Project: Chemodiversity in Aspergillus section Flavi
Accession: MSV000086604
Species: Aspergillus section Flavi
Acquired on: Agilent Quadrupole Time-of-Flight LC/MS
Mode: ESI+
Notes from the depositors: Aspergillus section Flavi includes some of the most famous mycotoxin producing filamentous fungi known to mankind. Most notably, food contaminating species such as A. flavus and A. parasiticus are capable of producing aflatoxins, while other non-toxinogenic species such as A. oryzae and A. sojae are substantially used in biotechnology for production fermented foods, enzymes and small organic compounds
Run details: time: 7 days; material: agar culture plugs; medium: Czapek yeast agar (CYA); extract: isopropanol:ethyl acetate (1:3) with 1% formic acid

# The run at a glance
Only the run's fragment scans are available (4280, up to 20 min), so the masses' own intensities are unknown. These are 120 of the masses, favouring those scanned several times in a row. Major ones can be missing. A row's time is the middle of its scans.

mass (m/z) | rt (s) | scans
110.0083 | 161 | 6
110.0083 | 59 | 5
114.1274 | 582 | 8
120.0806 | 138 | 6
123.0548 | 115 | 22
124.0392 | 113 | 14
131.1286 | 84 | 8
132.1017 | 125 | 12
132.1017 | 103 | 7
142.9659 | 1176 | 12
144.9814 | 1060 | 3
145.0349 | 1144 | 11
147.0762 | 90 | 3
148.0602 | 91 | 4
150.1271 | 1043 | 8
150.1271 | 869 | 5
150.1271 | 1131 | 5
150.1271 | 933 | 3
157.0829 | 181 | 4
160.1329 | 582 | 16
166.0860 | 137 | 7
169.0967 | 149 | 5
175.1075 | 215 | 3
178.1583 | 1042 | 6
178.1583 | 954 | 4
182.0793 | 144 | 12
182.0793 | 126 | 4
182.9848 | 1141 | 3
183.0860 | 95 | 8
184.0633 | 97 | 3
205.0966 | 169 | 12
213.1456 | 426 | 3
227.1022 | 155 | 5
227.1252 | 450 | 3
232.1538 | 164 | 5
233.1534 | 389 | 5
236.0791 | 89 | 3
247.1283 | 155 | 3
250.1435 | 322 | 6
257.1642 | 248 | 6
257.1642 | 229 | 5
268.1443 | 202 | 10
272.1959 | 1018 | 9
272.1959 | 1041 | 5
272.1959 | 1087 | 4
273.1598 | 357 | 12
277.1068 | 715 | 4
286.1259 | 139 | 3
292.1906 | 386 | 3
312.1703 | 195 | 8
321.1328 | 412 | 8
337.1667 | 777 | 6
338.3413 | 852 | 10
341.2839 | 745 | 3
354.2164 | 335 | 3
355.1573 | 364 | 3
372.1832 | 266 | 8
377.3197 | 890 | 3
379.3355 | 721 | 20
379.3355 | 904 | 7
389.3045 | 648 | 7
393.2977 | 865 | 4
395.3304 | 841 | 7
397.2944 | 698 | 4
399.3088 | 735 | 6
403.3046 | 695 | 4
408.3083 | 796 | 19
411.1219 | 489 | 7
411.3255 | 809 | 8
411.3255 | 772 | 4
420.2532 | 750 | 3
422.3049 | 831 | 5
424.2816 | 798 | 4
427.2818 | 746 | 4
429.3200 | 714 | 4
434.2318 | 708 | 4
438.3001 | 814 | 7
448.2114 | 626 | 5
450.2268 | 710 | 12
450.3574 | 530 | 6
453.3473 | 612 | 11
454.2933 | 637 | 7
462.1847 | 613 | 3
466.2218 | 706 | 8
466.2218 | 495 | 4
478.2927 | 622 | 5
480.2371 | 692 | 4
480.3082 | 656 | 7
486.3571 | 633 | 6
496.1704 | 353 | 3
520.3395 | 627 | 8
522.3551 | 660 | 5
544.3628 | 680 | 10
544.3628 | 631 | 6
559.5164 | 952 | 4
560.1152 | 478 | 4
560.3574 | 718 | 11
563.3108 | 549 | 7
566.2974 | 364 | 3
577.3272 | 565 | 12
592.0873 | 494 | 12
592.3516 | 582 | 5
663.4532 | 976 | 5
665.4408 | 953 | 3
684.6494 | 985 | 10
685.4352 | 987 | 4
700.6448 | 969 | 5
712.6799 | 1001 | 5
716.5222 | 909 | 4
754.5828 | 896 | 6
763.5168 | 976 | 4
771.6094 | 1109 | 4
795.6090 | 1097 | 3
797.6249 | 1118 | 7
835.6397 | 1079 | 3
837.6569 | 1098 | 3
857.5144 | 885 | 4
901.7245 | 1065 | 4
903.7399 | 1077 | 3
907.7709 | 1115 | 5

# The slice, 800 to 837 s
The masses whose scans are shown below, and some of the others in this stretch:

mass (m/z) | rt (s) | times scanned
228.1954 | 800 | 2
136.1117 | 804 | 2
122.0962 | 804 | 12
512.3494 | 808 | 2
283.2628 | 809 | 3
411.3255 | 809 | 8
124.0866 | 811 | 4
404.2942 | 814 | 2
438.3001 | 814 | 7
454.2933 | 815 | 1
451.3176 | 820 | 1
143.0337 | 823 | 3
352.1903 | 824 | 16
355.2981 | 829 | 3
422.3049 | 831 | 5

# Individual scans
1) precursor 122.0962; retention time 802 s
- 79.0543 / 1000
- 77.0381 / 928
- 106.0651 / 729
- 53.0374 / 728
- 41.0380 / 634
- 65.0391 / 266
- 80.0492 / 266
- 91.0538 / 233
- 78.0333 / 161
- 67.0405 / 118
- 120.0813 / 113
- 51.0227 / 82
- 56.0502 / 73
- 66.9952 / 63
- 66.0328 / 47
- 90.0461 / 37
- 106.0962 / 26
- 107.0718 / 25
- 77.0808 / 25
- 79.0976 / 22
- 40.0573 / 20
Composition C8H12N+; not identified further. Class: Pyridines and derivatives.
Peaks: 41.0380 C3H5+ (C5H7N lost) | 51.0227 C4H3+ (C4H9N lost) | 56.0502 C3H6N+ (C5H6 lost) | 65.0391 C5H5+ (C3H7N lost) | 66.0328 C4H4N+ (C4H8 lost) | 77.0381 C6H5+ (C2H7N lost) | 78.0333 C5H4N+ (C3H8 lost) | 79.0543 C6H7+ (C2H5N lost) | 80.0492 C5H6N+ (C3H6 lost) | 91.0538 C7H7+ (CH5N lost) | 106.0651 C7H8N+ (CH4 lost)

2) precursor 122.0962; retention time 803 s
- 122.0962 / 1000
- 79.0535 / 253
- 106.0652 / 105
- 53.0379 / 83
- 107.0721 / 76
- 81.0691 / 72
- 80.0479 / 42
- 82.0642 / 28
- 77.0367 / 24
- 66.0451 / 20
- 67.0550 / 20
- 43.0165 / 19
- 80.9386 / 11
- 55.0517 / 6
Ion C8H12N+, likely [M+H]+ of C8H11N; structure open. Class: Pyridines and derivatives.
Peaks: 53.0379 C4H5+ (C4H7N lost) | 67.0550 C5H7+ (C3H5N lost) | 79.0535 C6H7+ (C2H5N lost) | 81.0691 C6H9+ (C2H3N lost) | 82.0642 C5H8N+ (C3H4 lost) | 106.0652 C7H8N+ (CH4 lost) | 107.0721 C7H9N+• | 122.0962 precursor
Possible structures for C8H11N [M+H]+ (probability): 2,4,6-Trimethylpyridine, Cc1cc(C)nc(C)c1 0.48 | 2,3,6-trimethylpyridine, Cc1ccc(C)c(C)n1 0.06 | none of these 0.46

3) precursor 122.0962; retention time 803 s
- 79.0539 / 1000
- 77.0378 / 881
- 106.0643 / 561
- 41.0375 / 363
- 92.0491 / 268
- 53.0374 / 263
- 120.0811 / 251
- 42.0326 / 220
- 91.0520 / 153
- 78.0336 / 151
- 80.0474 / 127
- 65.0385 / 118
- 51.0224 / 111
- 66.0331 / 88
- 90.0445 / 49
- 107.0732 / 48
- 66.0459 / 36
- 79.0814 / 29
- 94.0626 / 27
Ion C8H12N+, likely [M+H]+ of C8H11N; structure open. Class: Pyridines and derivatives.
Peaks: 51.0224 C4H3+ (C4H9N lost) | 65.0385 C5H5+ (C3H7N lost) | 66.0331 C4H4N+ (C4H8 lost) | 77.0378 C6H5+ (C2H7N lost) | 78.0336 C5H4N+ (C3H8 lost) | 79.0539 C6H7+ (C2H5N lost) | 92.0491 C6H6N+ (C2H6 lost) | 106.0643 C7H8N+ (CH4 lost)
Possible structures for C8H11N [M+H]+ (probability): 2,4,6-Trimethylpyridine, Cc1cc(C)nc(C)c1 0.28 | 2,3,6-trimethylpyridine, Cc1ccc(C)c(C)n1 0.06 | 2,3,5-Trimethylpyridine, Cc1cnc(C)c(C)c1 0.04 | none of these 0.62

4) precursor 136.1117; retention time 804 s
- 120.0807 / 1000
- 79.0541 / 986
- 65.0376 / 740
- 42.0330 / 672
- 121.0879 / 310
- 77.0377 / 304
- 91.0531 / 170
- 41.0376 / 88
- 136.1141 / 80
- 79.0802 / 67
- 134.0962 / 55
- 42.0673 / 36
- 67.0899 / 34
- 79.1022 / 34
Composition C9H14N+; not identified further.
Peaks: 41.0376 C3H5+ (C6H9N lost) | 42.0330 C2H4N+ (C7H10 lost) | 65.0376 C5H5+ (C4H9N lost) | 77.0377 C6H5+ (C3H9N lost) | 79.0541 C6H7+ (C3H7N lost) | 91.0531 C7H7+ (C2H7N lost) | 120.0807 C8H10N+ (CH4 lost) | 121.0879 C8H11N+•

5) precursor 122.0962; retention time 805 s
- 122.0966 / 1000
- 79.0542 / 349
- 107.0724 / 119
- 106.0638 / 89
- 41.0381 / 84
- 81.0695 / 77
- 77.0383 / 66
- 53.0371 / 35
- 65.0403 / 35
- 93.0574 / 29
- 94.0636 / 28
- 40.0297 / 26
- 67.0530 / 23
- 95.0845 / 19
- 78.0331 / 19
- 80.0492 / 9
Ion C8H12N+, likely [M+H]+ of C8H11N; structure open. Class: Pyridines and derivatives.
Peaks: 41.0381 C3H5+ (C5H7N lost) | 77.0383 C6H5+ (C2H7N lost) | 78.0331 C5H4N+ (C3H8 lost) | 79.0542 C6H7+ (C2H5N lost) | 81.0695 C6H9+ (C2H3N lost) | 95.0845 C7H11+ (HCN lost) | 107.0724 C7H9N+• | 122.0966 precursor
Possible structures for C8H11N [M+H]+ (probability): 2,4,6-Trimethylpyridine, Cc1cc(C)nc(C)c1 0.48 | 2,3,6-trimethylpyridine, Cc1ccc(C)c(C)n1 0.06 | none of these 0.46

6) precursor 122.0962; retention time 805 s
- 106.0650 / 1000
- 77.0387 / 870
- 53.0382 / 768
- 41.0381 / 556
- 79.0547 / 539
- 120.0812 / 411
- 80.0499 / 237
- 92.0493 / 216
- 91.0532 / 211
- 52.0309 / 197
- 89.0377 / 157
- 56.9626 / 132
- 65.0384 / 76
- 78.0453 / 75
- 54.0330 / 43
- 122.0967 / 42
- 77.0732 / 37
Composition C8H12N+; not identified further. Class: Pyridines and derivatives.
Peaks: 41.0381 C3H5+ (C5H7N lost) | 53.0382 C4H5+ (C4H7N lost) | 54.0330 C3H4N+ (C5H8 lost) | 65.0384 C5H5+ (C3H7N lost) | 77.0387 C6H5+ (C2H7N lost) | 79.0547 C6H7+ (C2H5N lost) | 80.0499 C5H6N+ (C3H6 lost) | 91.0532 C7H7+ (CH5N lost) | 92.0493 C6H6N+ (C2H6 lost) | 106.0650 C7H8N+ (CH4 lost) | 122.0967 precursor

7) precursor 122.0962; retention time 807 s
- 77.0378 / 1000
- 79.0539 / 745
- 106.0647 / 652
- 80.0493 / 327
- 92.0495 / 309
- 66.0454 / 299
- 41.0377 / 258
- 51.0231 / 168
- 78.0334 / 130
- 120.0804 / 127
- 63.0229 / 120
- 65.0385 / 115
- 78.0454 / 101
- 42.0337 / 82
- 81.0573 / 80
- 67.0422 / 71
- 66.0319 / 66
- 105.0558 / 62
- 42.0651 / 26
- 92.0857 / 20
Ion C8H12N+, likely [M+H]+ of C8H11N; structure open. Class: Pyridines and derivatives.
Peaks: 41.0377 C3H5+ (C5H7N lost) | 42.0337 C2H4N+ (C6H8 lost) | 51.0231 C4H3+ (C4H9N lost) | 63.0229 C5H3+ (C3H9N lost) | 65.0385 C5H5+ (C3H7N lost) | 77.0378 C6H5+ (C2H7N lost) | 78.0334 C5H4N+ (C3H8 lost) | 78.0454 C6H6+• | 79.0539 C6H7+ (C2H5N lost) | 80.0493 C5H6N+ (C3H6 lost) | 92.0495 C6H6N+ (C2H6 lost) | 106.0647 C7H8N+ (CH4 lost)
Possible structures for C8H11N [M+H]+ (probability): 2,4,6-Trimethylpyridine, Cc1cc(C)nc(C)c1 0.28 | 2,3,6-trimethylpyridine, Cc1ccc(C)c(C)n1 0.06 | 2,3,5-Trimethylpyridine, Cc1cnc(C)c(C)c1 0.04 | none of these 0.62

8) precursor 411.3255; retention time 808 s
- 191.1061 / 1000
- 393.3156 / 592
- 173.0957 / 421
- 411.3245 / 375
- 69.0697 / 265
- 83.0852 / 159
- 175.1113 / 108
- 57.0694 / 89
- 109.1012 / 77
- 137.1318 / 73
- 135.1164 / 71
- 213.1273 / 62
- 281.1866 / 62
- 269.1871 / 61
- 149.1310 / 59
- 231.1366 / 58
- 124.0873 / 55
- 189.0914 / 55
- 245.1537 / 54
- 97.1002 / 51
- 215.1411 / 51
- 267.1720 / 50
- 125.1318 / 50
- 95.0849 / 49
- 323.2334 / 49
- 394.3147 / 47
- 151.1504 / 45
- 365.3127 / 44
Composition C28H43O2+; not identified further. Class: Steroids and steroid derivatives.
Peaks: 57.0694 C4H9+ | 69.0697 C5H9+ | 83.0852 C6H11+ | 95.0849 C7H11+ | 97.1002 C7H13+ | 109.1012 C8H13+ | 125.1318 C9H17+ | 135.1164 C10H15+ | 137.1318 C10H17+ | 173.0957 C12H13O+ | 175.1113 C12H15O+ | 189.0914 C12H13O2+ | 191.1061 C12H15O2+ | 213.1273 C15H17O+ (C13H26O lost) | 231.1366 C15H19O2+ (C13H24 lost) | 245.1537 C16H21O2+ (C12H22 lost) | 393.3156 C28H41O+ (H2O lost) | 411.3245 precursor

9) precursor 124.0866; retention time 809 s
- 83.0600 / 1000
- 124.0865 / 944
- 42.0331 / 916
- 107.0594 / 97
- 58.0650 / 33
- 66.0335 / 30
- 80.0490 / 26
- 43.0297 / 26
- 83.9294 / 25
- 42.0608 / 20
Composition C6H10N3+; not identified further.
Peaks: 42.0331 C2H4N+ (C4H6N2 lost) | 83.0600 C4H7N2+ (C2H3N lost) | 107.0594 C6H7N2+ (NH3 lost) | 124.0865 precursor

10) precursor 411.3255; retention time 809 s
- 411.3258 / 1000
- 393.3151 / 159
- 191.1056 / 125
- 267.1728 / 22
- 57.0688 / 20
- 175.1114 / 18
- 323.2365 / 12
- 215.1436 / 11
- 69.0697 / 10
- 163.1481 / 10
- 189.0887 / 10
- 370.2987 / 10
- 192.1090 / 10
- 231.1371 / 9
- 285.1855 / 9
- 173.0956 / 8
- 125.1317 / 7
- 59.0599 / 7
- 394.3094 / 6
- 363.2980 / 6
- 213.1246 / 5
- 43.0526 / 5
Composition C28H43O2+; not identified further.
Peaks: 57.0688 C4H9+ | 69.0697 C5H9+ | 125.1317 C9H17+ | 163.1481 C12H19+ | 173.0956 C12H13O+ | 175.1114 C12H15O+ | 191.1056 C12H15O2+ | 215.1436 C15H19O+ (C13H24O lost) | 231.1371 C15H19O2+ (C13H24 lost) | 267.1728 C19H23O+ (C9H20O lost) | 285.1855 C19H25O2+ (C9H18 lost) | 323.2365 C23H31O+ (C5H12O lost) | 393.3151 C28H41O+ (H2O lost) | 411.3258 precursor

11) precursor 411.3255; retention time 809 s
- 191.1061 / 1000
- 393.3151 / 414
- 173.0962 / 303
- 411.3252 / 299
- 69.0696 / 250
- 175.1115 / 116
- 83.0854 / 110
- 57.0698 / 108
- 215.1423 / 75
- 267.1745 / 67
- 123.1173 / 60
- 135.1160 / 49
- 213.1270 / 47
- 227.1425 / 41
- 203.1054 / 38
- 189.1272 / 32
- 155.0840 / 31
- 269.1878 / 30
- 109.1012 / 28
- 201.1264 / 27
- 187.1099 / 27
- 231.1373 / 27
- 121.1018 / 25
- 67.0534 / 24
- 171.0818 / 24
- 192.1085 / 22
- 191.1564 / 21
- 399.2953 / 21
Composition C28H43O2+; not identified further. Class: Steroids and steroid derivatives.
Peaks: 57.0698 C4H9+ | 69.0696 C5H9+ | 83.0854 C6H11+ | 123.1173 C9H15+ | 135.1160 C10H15+ | 173.0962 C12H13O+ | 175.1115 C12H15O+ | 191.1061 C12H15O2+ | 213.1270 C15H17O+ (C13H26O lost) | 215.1423 C15H19O+ (C13H24O lost) | 227.1425 C16H19O+ (C12H24O lost) | 267.1745 C19H23O+ (C9H20O lost) | 393.3151 C28H41O+ (H2O lost) | 411.3252 precursor
Possible structures (probability): C=C(CCC(C)C1CCC2C3=C(CCC21C)C1(C)CCC(O)CC1=CC3=O)C(C)C as [M+H]+ (in silico) 0.10 | Ergosterol peroxide, CC(C)C(C)C=CC(C)C1CCC2C1(C)CCC1C23C=CC2(CC(O)CCC12C)OO3 as [M+H-H2O]+ 0.04 | none of these 0.86

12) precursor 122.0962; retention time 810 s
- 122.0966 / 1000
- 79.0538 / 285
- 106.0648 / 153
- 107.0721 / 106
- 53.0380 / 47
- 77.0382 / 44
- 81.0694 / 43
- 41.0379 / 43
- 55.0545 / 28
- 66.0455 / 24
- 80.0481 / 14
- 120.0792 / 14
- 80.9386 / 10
Ion C8H12N+, likely [M+H]+ of C8H11N; structure open. Class: Pyridines and derivatives.
Peaks: 41.0379 C3H5+ (C5H7N lost) | 53.0380 C4H5+ (C4H7N lost) | 55.0545 C4H7+ (C4H5N lost) | 77.0382 C6H5+ (C2H7N lost) | 79.0538 C6H7+ (C2H5N lost) | 81.0694 C6H9+ (C2H3N lost) | 106.0648 C7H8N+ (CH4 lost) | 107.0721 C7H9N+• | 122.0966 precursor
Possible structures for C8H11N [M+H]+ (probability): 2,4,6-Trimethylpyridine, Cc1cc(C)nc(C)c1 0.48 | 2,3,6-trimethylpyridine, Cc1ccc(C)c(C)n1 0.06 | none of these 0.46

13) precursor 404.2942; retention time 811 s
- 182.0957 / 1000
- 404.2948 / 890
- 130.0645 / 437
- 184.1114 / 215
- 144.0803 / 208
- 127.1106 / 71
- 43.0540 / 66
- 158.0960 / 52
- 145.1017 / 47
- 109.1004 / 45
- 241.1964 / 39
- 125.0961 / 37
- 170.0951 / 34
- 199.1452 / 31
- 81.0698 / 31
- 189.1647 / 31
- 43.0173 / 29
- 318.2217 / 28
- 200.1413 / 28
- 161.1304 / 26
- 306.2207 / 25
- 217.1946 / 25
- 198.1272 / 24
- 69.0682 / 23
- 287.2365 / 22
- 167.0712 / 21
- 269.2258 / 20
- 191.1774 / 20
Ion C28H38NO+, likely [M+H]+ of C28H37NO; structure open.
Peaks: 43.0540 C3H7+ | 109.1004 C8H13+ | 127.1106 C8H15O+ | 130.0645 C9H8N+ | 144.0803 C10H10N+ | 145.1017 C11H13+ | 158.0960 C11H12N+ | 182.0957 C13H12N+ | 184.1114 C13H14N+ | 404.2948 precursor
Possible structures for C28H37NO [M+H]+ (probability): CC(C)(O)C1CC=C2C(CCC3(C)C2CCC2Cc4c([nH]c5ccccc45)C23C)C1 0.07 | CC(C)=CC1CC2(C)C(CCC3(C)C2CCC2Cc4c([nH]c5ccccc45)C23C)O1 0.04 | none of these 0.89

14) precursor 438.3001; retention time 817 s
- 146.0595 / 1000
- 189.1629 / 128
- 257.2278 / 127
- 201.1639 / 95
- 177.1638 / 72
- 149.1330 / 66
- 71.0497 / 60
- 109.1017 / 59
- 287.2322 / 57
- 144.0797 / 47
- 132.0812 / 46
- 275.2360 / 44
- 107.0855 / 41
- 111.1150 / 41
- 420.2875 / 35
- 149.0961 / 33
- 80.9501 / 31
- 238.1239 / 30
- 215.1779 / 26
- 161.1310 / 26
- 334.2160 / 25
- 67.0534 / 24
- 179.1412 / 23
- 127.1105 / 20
Ion C28H40NO3+, likely [M+H]+ of C28H39NO3; structure open.
Peaks: 71.0497 C4H7O+ | 107.0855 C8H11+ | 109.1017 C8H13+ | 132.0812 C9H10N+ | 144.0797 C10H10N+ | 146.0595 C9H8NO+ | 149.1330 C11H17+ | 177.1638 C13H21+ | 189.1629 C14H21+ | 201.1639 C15H21+ | 275.2360 C19H31O+ (C9H9NO2 lost)

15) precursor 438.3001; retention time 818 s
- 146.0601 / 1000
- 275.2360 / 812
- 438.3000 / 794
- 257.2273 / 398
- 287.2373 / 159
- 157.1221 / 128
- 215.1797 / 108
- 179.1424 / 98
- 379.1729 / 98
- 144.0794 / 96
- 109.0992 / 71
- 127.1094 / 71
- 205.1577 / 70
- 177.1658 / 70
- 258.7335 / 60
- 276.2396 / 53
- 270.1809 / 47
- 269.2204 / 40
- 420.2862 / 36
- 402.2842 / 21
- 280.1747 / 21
Ion C28H40NO3+, likely [M+H]+ of C28H39NO3; structure open.
Peaks: 146.0601 C9H8NO+ | 157.1221 C9H17O2+ | 179.1424 C12H19O+ | 205.1577 C14H21O+ | 215.1797 C16H23+ | 275.2360 C19H31O+ (C9H9NO2 lost) | 287.2373 C20H31O+ (C8H9NO2 lost) | 438.3000 precursor

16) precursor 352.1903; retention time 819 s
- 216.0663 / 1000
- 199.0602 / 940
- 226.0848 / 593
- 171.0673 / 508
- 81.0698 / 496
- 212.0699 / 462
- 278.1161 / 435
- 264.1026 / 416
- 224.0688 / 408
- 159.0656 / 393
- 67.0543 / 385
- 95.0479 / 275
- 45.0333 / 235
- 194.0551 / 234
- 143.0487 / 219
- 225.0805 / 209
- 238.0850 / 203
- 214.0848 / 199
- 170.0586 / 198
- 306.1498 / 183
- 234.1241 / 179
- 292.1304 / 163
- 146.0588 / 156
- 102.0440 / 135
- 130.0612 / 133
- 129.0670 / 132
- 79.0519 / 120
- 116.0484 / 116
Tentative composition C22H26NO3+.

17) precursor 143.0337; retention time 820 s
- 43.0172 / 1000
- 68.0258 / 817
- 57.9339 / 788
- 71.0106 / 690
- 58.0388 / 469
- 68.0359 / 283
Tentative composition C6H7O4+. Much of the strong signal is not assigned to this ion.

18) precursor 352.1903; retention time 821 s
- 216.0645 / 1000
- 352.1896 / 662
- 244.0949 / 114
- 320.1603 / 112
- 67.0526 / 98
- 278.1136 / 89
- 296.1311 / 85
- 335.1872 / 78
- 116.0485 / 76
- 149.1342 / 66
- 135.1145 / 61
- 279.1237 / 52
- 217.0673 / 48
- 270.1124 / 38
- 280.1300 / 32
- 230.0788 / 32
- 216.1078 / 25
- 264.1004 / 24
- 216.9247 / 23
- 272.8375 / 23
Composition C22H26NO3+; not identified further. A better scan would help confirm this.
Peaks: 116.0485 C8H6N+ | 216.0645 C12H10NO3+ (C10H16 lost) | 352.1896 precursor

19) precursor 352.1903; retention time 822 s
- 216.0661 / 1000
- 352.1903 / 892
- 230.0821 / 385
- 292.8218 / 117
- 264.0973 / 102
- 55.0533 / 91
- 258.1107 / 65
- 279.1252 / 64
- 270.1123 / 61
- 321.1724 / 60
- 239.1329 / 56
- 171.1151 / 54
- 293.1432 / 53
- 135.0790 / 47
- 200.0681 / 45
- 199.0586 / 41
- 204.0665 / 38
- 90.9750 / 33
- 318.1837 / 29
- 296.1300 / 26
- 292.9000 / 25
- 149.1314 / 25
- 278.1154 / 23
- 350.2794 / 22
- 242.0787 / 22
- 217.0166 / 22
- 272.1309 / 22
Composition C22H26NO3+; not identified further. A better scan would help confirm this.
Peaks: 55.0533 C4H7+ | 216.0661 C12H10NO3+ (C10H16 lost) | 258.1107 C15H16NO3+ (C7H10 lost) | 270.1123 C16H16NO3+ (C6H10 lost) | 352.1903 precursor

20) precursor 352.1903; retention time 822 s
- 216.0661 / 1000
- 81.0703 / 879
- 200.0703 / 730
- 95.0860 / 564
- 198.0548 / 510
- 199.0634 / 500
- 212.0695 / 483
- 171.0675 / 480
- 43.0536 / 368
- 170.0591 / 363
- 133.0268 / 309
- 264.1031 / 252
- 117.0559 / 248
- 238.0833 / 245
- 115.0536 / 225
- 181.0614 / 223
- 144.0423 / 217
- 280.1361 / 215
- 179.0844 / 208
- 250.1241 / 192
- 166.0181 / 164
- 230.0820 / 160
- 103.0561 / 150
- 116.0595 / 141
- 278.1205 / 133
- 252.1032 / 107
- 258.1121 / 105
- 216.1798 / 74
Tentative composition C22H26NO3+.
Peaks: 43.0536 C3H7+ | 81.0703 C6H9+ | 95.0860 C7H11+ | 115.0536 C9H7+ | 170.0591 C11H8NO+ (C11H18O2 lost) | 171.0675 C11H9NO+• | 179.0844 C14H11+ (C8H15NO3 lost) | 198.0548 C12H8NO2+ (C10H18O lost) | 200.0703 C12H10NO2+ (C10H16O lost) | 212.0695 C13H10NO2+ (C9H16O lost) | 216.0661 C12H10NO3+ (C10H16 lost) | 258.1121 C15H16NO3+ (C7H10 lost)

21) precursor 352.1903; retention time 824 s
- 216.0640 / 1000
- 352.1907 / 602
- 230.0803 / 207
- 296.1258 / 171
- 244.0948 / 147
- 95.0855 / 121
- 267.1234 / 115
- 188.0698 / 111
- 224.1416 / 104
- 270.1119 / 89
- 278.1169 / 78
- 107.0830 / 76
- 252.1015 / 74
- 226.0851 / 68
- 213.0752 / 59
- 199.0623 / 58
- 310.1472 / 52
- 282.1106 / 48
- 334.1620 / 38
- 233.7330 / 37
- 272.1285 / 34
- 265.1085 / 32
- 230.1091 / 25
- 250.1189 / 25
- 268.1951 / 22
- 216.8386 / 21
Composition C22H26NO3+; not identified further.

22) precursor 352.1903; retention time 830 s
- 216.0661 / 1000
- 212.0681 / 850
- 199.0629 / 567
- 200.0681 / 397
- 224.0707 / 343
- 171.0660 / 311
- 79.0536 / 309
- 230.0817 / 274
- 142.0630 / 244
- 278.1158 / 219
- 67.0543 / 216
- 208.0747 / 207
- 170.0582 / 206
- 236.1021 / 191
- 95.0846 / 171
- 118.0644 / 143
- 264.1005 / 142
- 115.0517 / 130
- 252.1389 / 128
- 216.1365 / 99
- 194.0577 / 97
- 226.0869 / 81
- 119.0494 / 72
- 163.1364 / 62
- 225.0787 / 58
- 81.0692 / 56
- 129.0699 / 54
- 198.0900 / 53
Tentative composition C22H26NO3+.
Peaks: 67.0543 C5H7+ | 79.0536 C6H7+ | 81.0692 C6H9+ | 95.0846 C7H11+ | 118.0644 C8H8N+ | 119.0494 C8H7O+ | 129.0699 C10H9+ | 198.0900 C13H12NO+ (C9H14O2 lost) | 199.0629 C12H9NO2+• | 208.0747 C14H10NO+ (C8H16O2 lost) | 216.0661 C12H10NO3+ (C10H16 lost) | 224.0707 C14H10NO2+ (C8H16O lost) | 230.0817 C13H12NO3+ (C9H14 lost) | 252.1389 C17H18NO+ (C5H8O2 lost) | 264.1005 C17H14NO2+ (C5H12O lost) | 278.1158 C18H16NO2+ (C4H10O lost)

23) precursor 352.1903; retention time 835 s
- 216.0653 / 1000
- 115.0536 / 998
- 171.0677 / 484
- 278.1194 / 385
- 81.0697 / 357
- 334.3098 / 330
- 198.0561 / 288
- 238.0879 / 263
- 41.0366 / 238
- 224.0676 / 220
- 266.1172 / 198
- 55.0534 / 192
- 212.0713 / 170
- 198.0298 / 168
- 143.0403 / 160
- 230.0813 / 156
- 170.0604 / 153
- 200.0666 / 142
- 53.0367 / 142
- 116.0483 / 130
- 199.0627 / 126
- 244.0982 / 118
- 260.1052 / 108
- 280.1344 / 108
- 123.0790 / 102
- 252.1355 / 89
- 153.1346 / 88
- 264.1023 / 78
Tentative composition C22H26NO3+.
Peaks: 55.0534 C4H7+ | 81.0697 C6H9+ | 115.0536 C9H7+ | 116.0483 C8H6N+ | 170.0604 C11H8NO+ (C11H18O2 lost) | 171.0677 C11H9NO+• | 199.0627 C12H9NO2+• | 216.0653 C12H10NO3+ (C10H16 lost) | 230.0813 C13H12NO3+ (C9H14 lost) | 264.1023 C17H14NO2+ (C5H12O lost) | 266.1172 C17H16NO2+ (C5H10O lost)

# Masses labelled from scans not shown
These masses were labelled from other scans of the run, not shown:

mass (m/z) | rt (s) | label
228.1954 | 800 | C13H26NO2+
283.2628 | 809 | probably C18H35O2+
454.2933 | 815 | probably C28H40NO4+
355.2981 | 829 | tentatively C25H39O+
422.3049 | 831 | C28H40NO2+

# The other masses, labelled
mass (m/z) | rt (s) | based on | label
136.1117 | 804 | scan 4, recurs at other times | C9H14N+ (perhaps background, or a peak's tail)
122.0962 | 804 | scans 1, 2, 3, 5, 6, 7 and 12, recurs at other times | probably C8H11N [M+H]+ (perhaps background, or a peak's tail)
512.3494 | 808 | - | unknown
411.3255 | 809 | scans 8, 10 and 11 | C28H43O2+
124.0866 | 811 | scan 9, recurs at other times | C6H10N3+ (perhaps background, or a peak's tail)
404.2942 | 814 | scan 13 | probably C28H37NO [M+H]+
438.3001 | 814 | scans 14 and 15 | probably C28H39NO3 [M+H]+
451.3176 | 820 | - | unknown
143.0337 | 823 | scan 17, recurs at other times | tentatively C6H7O4+ (the spectrum may be mixed) (perhaps background, or a peak's tail)
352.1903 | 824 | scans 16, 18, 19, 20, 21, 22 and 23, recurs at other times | tentatively C22H26NO3+ (perhaps background, or a peak's tail)